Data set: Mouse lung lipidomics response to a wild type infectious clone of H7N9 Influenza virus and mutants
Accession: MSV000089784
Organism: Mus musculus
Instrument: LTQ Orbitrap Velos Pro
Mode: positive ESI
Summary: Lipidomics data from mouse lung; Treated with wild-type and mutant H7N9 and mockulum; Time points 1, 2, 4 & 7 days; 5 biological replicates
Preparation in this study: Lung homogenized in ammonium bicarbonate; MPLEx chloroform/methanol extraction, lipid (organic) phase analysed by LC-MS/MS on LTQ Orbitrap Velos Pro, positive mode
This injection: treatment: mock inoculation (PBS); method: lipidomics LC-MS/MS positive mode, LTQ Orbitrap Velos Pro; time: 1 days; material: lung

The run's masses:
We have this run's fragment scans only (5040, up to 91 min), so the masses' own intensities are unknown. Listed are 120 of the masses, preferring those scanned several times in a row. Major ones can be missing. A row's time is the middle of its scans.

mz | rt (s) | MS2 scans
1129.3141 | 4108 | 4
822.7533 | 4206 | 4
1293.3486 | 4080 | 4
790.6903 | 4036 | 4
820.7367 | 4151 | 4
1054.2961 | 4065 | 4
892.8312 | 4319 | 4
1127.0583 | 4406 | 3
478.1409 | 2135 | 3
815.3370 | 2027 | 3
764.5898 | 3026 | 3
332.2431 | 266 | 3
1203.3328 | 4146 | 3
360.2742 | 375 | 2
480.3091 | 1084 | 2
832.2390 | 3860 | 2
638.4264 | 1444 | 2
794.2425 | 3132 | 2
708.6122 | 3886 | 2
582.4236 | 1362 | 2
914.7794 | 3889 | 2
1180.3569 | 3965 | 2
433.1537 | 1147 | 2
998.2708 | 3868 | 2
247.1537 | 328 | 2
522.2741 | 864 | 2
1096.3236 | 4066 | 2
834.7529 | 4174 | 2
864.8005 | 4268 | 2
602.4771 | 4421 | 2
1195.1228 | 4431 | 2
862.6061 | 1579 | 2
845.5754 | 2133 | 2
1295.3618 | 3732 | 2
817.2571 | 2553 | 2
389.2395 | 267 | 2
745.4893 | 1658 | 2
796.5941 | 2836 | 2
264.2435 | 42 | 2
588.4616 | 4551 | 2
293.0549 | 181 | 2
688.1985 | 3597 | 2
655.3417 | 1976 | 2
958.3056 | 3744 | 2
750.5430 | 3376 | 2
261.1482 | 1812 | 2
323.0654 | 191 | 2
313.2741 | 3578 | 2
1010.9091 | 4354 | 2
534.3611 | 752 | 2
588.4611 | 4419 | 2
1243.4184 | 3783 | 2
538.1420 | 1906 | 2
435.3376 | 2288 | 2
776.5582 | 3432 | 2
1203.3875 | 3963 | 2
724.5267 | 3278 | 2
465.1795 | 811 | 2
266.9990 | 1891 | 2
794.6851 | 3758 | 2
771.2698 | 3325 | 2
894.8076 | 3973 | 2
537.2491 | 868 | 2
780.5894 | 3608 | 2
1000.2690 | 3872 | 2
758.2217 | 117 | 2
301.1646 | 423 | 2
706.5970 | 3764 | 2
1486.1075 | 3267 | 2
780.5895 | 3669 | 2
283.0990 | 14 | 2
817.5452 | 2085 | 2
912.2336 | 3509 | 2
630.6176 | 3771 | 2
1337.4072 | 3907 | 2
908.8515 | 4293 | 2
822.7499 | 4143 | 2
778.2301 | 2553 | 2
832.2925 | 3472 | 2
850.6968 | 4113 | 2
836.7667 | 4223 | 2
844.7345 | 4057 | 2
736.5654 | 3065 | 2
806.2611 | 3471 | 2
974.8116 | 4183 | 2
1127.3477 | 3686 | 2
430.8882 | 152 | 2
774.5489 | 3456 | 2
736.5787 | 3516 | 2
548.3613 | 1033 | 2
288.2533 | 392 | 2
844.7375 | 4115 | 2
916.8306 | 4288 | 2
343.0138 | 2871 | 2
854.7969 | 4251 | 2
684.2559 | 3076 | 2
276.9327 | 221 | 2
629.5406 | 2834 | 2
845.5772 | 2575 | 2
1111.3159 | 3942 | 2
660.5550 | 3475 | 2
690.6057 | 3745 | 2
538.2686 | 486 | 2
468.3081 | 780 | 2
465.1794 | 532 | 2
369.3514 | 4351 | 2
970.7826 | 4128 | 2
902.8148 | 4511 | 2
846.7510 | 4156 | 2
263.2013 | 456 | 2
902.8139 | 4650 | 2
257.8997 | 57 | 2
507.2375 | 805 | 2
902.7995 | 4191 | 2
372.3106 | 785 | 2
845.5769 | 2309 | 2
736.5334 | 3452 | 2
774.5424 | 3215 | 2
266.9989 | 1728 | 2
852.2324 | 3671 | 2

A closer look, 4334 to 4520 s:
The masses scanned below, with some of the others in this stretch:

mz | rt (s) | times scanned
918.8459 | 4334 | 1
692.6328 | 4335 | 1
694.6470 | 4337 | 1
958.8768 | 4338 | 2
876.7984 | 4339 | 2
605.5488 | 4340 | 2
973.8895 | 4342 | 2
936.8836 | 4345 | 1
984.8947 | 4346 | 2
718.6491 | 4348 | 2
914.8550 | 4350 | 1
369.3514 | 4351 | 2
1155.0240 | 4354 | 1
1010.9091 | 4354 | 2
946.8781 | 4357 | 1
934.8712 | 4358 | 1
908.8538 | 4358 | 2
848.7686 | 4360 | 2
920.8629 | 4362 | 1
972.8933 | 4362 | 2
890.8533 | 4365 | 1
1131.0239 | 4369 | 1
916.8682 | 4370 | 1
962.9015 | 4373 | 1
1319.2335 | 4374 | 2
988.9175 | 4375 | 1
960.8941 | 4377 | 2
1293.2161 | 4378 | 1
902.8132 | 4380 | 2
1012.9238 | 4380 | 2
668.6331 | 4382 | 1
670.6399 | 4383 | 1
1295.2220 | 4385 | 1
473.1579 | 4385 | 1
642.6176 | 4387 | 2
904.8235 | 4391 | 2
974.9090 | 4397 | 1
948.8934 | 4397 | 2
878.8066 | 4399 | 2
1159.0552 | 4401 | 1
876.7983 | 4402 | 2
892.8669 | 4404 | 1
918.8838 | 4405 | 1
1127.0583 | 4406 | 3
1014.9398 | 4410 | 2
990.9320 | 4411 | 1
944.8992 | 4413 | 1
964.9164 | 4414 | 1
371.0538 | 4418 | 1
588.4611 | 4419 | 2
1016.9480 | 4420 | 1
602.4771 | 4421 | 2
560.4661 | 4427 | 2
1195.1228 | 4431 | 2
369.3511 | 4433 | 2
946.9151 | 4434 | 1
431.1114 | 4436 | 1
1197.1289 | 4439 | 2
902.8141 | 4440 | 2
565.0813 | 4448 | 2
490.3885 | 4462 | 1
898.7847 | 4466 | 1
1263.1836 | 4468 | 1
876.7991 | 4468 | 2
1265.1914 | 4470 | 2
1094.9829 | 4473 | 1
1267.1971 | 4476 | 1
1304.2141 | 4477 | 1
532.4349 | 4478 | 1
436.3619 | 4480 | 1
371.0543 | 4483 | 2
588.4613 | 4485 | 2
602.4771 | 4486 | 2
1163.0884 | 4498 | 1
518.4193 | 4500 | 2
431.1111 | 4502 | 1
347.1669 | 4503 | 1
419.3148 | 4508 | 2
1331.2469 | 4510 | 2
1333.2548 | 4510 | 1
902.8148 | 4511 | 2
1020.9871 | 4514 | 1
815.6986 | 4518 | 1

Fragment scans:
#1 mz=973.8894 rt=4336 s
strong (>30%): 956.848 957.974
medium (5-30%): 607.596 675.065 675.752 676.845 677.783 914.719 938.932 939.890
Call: The ion is C61H117N2O6+. This ion alone may not settle the call.

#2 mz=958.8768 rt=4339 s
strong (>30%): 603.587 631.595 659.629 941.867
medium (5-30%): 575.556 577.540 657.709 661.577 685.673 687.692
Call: Best ion formula, uncertain: C61H116NO6+.

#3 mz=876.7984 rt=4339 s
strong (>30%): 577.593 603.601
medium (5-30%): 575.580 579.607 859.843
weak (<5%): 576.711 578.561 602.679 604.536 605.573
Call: C55H106NO6+; most likely C55H102O6 as [M+NH4]+. No structure assigned. Class: Glycerolipids. A better scan would help confirm this.
Fragment ions:
577.593 = C39H77O2+
579.607 = C39H79O2+

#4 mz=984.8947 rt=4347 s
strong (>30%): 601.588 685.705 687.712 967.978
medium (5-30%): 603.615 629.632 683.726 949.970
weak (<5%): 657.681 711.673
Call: Best ion formula, uncertain: C63H118NO6+.

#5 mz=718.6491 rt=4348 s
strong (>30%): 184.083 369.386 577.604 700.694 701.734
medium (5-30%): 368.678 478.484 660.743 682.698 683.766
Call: Best ion formula, uncertain: C49H84NO2+. A better scan would help confirm this.

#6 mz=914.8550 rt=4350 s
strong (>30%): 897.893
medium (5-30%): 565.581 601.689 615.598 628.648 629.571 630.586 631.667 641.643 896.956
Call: Best ion formula, uncertain: C59H112NO5+. A better scan would help confirm this.

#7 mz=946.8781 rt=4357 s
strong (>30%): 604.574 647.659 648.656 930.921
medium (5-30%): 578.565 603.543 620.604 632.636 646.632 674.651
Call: Best ion formula, uncertain: C60H116NO6+.

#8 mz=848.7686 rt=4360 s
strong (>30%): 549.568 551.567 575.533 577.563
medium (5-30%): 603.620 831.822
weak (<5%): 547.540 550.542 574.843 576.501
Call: Best ion formula, uncertain: C53H102NO6+.

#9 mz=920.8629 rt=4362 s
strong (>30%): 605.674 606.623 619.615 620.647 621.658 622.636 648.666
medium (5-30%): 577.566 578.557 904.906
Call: Best ion formula, uncertain: C58H114NO6+.

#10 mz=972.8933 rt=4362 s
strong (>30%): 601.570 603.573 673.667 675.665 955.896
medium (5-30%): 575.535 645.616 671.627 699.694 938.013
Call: The ion is C62H118NO6+.

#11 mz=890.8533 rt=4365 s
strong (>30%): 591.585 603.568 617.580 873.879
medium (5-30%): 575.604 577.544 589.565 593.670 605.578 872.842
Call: Best ion formula, uncertain: C57H112NO5+.

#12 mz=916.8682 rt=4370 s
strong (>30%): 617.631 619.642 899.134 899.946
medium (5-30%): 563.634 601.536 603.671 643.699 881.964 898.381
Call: Best ion formula, uncertain: C59H114NO5+. A better scan would help confirm this.

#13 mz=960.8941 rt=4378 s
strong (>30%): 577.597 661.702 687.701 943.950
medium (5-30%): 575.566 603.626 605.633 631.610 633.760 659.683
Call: Best ion formula, uncertain: C61H118NO6+.

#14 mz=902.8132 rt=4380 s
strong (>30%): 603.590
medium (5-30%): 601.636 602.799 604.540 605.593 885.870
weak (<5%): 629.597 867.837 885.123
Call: The ion is C57H108NO6+.

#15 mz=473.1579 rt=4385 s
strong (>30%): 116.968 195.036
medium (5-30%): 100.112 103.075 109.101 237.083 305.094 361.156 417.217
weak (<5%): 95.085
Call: By mass alone: 109.101 C8H13+, 103.075 C5H11O2+, 100.112 C6H14N+.

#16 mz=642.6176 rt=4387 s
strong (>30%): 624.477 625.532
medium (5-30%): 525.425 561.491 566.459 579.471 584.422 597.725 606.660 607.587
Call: Best ion formula, uncertain: C43H80NO2+.

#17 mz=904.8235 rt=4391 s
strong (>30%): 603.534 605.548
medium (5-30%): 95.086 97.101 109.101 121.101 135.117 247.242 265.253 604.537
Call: Best ion formula, uncertain: C57H108NO6+.

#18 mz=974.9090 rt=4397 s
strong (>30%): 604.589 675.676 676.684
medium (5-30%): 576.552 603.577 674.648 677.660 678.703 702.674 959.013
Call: Best ion formula, uncertain: C62H120NO6+.

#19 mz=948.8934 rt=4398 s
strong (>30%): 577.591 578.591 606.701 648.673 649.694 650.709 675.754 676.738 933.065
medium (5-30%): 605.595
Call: Best ion formula, uncertain: C60H118NO6+.

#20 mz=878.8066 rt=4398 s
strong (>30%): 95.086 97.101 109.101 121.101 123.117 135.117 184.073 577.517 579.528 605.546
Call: By mass alone: 135.117 C10H15+, 123.117 C9H15+, 121.101 C9H13+, 109.101 C8H13+, 97.101 C7H13+, 95.086 C7H11+.

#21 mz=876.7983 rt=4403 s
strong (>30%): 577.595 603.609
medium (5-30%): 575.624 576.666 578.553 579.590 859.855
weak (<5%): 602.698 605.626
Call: The ion is C55H106NO6+. A better scan would help confirm this.

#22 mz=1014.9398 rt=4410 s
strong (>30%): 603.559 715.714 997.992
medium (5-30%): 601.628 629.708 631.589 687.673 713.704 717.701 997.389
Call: Best ion formula, uncertain: C65H124NO6+.

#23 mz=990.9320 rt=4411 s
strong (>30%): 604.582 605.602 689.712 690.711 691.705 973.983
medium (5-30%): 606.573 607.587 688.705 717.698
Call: Best ion formula, uncertain: C63H122NO6+. What was isolated is the M+2 isotope of that ion.

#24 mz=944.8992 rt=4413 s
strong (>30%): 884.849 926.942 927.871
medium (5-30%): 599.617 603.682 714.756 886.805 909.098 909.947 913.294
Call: Best ion formula, uncertain: C61H118NO5+.

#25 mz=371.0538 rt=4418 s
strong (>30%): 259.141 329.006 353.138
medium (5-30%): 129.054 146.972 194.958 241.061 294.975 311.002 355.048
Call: Reads as metal adduct ion. A better scan would help confirm this.

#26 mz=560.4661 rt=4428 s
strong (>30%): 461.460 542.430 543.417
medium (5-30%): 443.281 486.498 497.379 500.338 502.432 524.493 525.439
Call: The ion is C35H62NO4+. A better scan would help confirm this.

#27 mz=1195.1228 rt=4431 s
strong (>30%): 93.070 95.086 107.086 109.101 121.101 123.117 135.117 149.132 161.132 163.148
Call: By mass alone: 163.148 C12H19+, 161.132 C12H17+, 149.132 C11H17+, 135.117 C10H15+, 123.117 C9H15+, 121.101 C9H13+, 109.101 C8H13+, 107.086 C8H11+, 95.086 C7H11+, 93.070 C7H9+.

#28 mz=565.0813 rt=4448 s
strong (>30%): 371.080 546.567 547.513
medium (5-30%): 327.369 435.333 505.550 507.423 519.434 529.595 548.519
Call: Best ion formula, uncertain: C16H27N2O16P2+.

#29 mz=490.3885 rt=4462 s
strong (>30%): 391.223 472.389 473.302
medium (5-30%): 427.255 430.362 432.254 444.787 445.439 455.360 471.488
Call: Best ion formula, uncertain: C30H52NO4+. Some main peaks are unassigned, so the spectrum may be mixed.

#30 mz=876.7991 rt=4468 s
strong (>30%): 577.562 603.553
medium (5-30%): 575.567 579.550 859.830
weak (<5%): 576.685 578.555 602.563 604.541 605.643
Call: The ion is C55H106NO6+. A better scan would help confirm this.

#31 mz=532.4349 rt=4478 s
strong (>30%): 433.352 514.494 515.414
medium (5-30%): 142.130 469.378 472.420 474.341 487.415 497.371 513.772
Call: Best ion formula, uncertain: C33H58NO4+.

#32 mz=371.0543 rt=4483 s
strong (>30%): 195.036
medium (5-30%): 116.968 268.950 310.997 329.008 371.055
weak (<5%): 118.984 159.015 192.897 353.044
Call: Reads as metal adduct ion.

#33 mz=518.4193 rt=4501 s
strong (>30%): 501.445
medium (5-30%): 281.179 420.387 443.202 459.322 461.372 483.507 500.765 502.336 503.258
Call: Best ion formula, uncertain: C32H56NO4+. Some main peaks are unassigned, so the spectrum may be mixed.

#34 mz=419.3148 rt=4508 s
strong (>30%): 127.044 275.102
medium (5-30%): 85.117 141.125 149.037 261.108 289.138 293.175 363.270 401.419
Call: The ion is C26H43O4+. A better scan would help confirm this. Some main peaks are unassigned, so the spectrum may be mixed.

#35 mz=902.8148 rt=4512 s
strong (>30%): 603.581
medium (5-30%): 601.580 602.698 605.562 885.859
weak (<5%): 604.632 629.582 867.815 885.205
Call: Best ion formula, uncertain: C57H108NO6+.

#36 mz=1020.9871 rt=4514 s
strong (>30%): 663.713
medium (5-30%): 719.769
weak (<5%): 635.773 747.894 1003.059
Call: Best ion formula, uncertain: C65H130NO6+.

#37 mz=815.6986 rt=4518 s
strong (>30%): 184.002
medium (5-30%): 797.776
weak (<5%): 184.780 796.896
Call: Best ion formula, uncertain: C47H96N2O6P+. A better scan would help confirm this.

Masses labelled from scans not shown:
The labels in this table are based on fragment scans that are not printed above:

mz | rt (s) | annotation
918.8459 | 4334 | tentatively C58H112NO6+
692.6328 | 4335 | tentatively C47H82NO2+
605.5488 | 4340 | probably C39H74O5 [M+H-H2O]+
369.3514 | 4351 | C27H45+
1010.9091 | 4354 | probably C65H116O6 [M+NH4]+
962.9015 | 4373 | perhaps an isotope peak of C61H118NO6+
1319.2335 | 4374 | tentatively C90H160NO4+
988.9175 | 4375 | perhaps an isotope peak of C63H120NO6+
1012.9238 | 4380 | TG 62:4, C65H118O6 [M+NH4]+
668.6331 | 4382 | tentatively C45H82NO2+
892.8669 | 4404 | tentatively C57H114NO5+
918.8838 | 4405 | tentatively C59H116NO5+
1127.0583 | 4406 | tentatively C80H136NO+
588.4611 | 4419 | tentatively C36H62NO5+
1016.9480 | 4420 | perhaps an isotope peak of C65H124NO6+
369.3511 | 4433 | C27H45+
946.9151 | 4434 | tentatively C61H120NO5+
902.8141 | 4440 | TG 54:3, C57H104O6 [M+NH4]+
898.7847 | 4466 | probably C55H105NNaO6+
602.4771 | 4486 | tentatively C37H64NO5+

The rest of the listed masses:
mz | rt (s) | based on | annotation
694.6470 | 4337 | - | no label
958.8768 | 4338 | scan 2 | tentatively C61H116NO6+
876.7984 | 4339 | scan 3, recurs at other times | probably C55H102O6 [M+NH4]+ (perhaps background, or a peak's tail)
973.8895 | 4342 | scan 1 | probably C61H117N2O6+
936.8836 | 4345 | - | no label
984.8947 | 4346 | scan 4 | tentatively C63H118NO6+
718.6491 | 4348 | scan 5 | tentatively C49H84NO2+
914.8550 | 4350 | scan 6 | tentatively C59H112NO5+
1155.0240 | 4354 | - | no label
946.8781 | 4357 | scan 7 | tentatively C60H116NO6+
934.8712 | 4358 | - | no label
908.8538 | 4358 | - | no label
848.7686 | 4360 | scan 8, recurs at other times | tentatively C53H102NO6+ (perhaps background, or a peak's tail)
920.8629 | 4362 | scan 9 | tentatively C58H114NO6+
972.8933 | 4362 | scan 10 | probably C62H118NO6+
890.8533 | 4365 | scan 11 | tentatively C57H112NO5+
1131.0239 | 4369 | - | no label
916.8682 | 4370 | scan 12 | tentatively C59H114NO5+
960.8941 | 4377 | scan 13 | tentatively C61H118NO6+
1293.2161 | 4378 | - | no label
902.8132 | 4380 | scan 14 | probably C57H108NO6+
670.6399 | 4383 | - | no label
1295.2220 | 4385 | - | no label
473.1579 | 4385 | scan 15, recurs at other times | no label (perhaps background, or a peak's tail)
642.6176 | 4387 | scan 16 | tentatively C43H80NO2+
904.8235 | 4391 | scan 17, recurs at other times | perhaps an isotope peak of C57H108NO6+ (perhaps background, or a peak's tail)
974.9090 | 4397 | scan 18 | tentatively C62H120NO6+
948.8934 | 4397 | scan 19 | tentatively C60H118NO6+
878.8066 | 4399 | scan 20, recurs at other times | no label (perhaps background, or a peak's tail)
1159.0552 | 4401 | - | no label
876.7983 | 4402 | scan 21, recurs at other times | probably C55H106NO6+ (perhaps background, or a peak's tail)
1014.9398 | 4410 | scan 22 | tentatively C65H124NO6+
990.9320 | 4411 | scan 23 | perhaps an isotope peak of C63H122NO6+
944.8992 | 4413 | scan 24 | tentatively C61H118NO5+
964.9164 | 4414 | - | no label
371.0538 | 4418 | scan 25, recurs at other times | probably a metal adduct ion (perhaps background, or a peak's tail)
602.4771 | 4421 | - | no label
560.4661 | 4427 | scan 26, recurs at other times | probably C35H62NO4+ (perhaps background, or a peak's tail)
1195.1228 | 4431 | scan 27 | no label
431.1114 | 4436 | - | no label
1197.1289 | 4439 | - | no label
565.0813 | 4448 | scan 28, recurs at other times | tentatively C16H27N2O16P2+ (perhaps background, or a peak's tail)
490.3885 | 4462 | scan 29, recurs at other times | tentatively C30H52NO4+ (the spectrum may be mixed) (perhaps background, or a peak's tail)
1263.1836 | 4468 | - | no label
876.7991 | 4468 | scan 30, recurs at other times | probably C55H106NO6+ (perhaps background, or a peak's tail)
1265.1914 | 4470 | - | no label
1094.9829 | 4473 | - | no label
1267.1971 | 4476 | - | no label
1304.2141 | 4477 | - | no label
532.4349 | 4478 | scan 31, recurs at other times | tentatively C33H58NO4+ (perhaps background, or a peak's tail)
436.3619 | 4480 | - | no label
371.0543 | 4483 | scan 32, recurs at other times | probably a metal adduct ion (perhaps background, or a peak's tail)
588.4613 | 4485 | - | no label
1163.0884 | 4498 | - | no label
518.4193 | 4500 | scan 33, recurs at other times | tentatively C32H56NO4+ (the spectrum may be mixed) (perhaps background, or a peak's tail)
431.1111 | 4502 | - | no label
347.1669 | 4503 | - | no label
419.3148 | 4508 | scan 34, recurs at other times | probably C26H43O4+ (the spectrum may be mixed) (perhaps background, or a peak's tail)
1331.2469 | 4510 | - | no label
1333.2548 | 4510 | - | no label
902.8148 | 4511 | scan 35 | tentatively C57H108NO6+
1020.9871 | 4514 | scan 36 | tentatively C65H130NO6+
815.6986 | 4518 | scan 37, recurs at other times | tentatively C47H96N2O6P+ (perhaps background, or a peak's tail)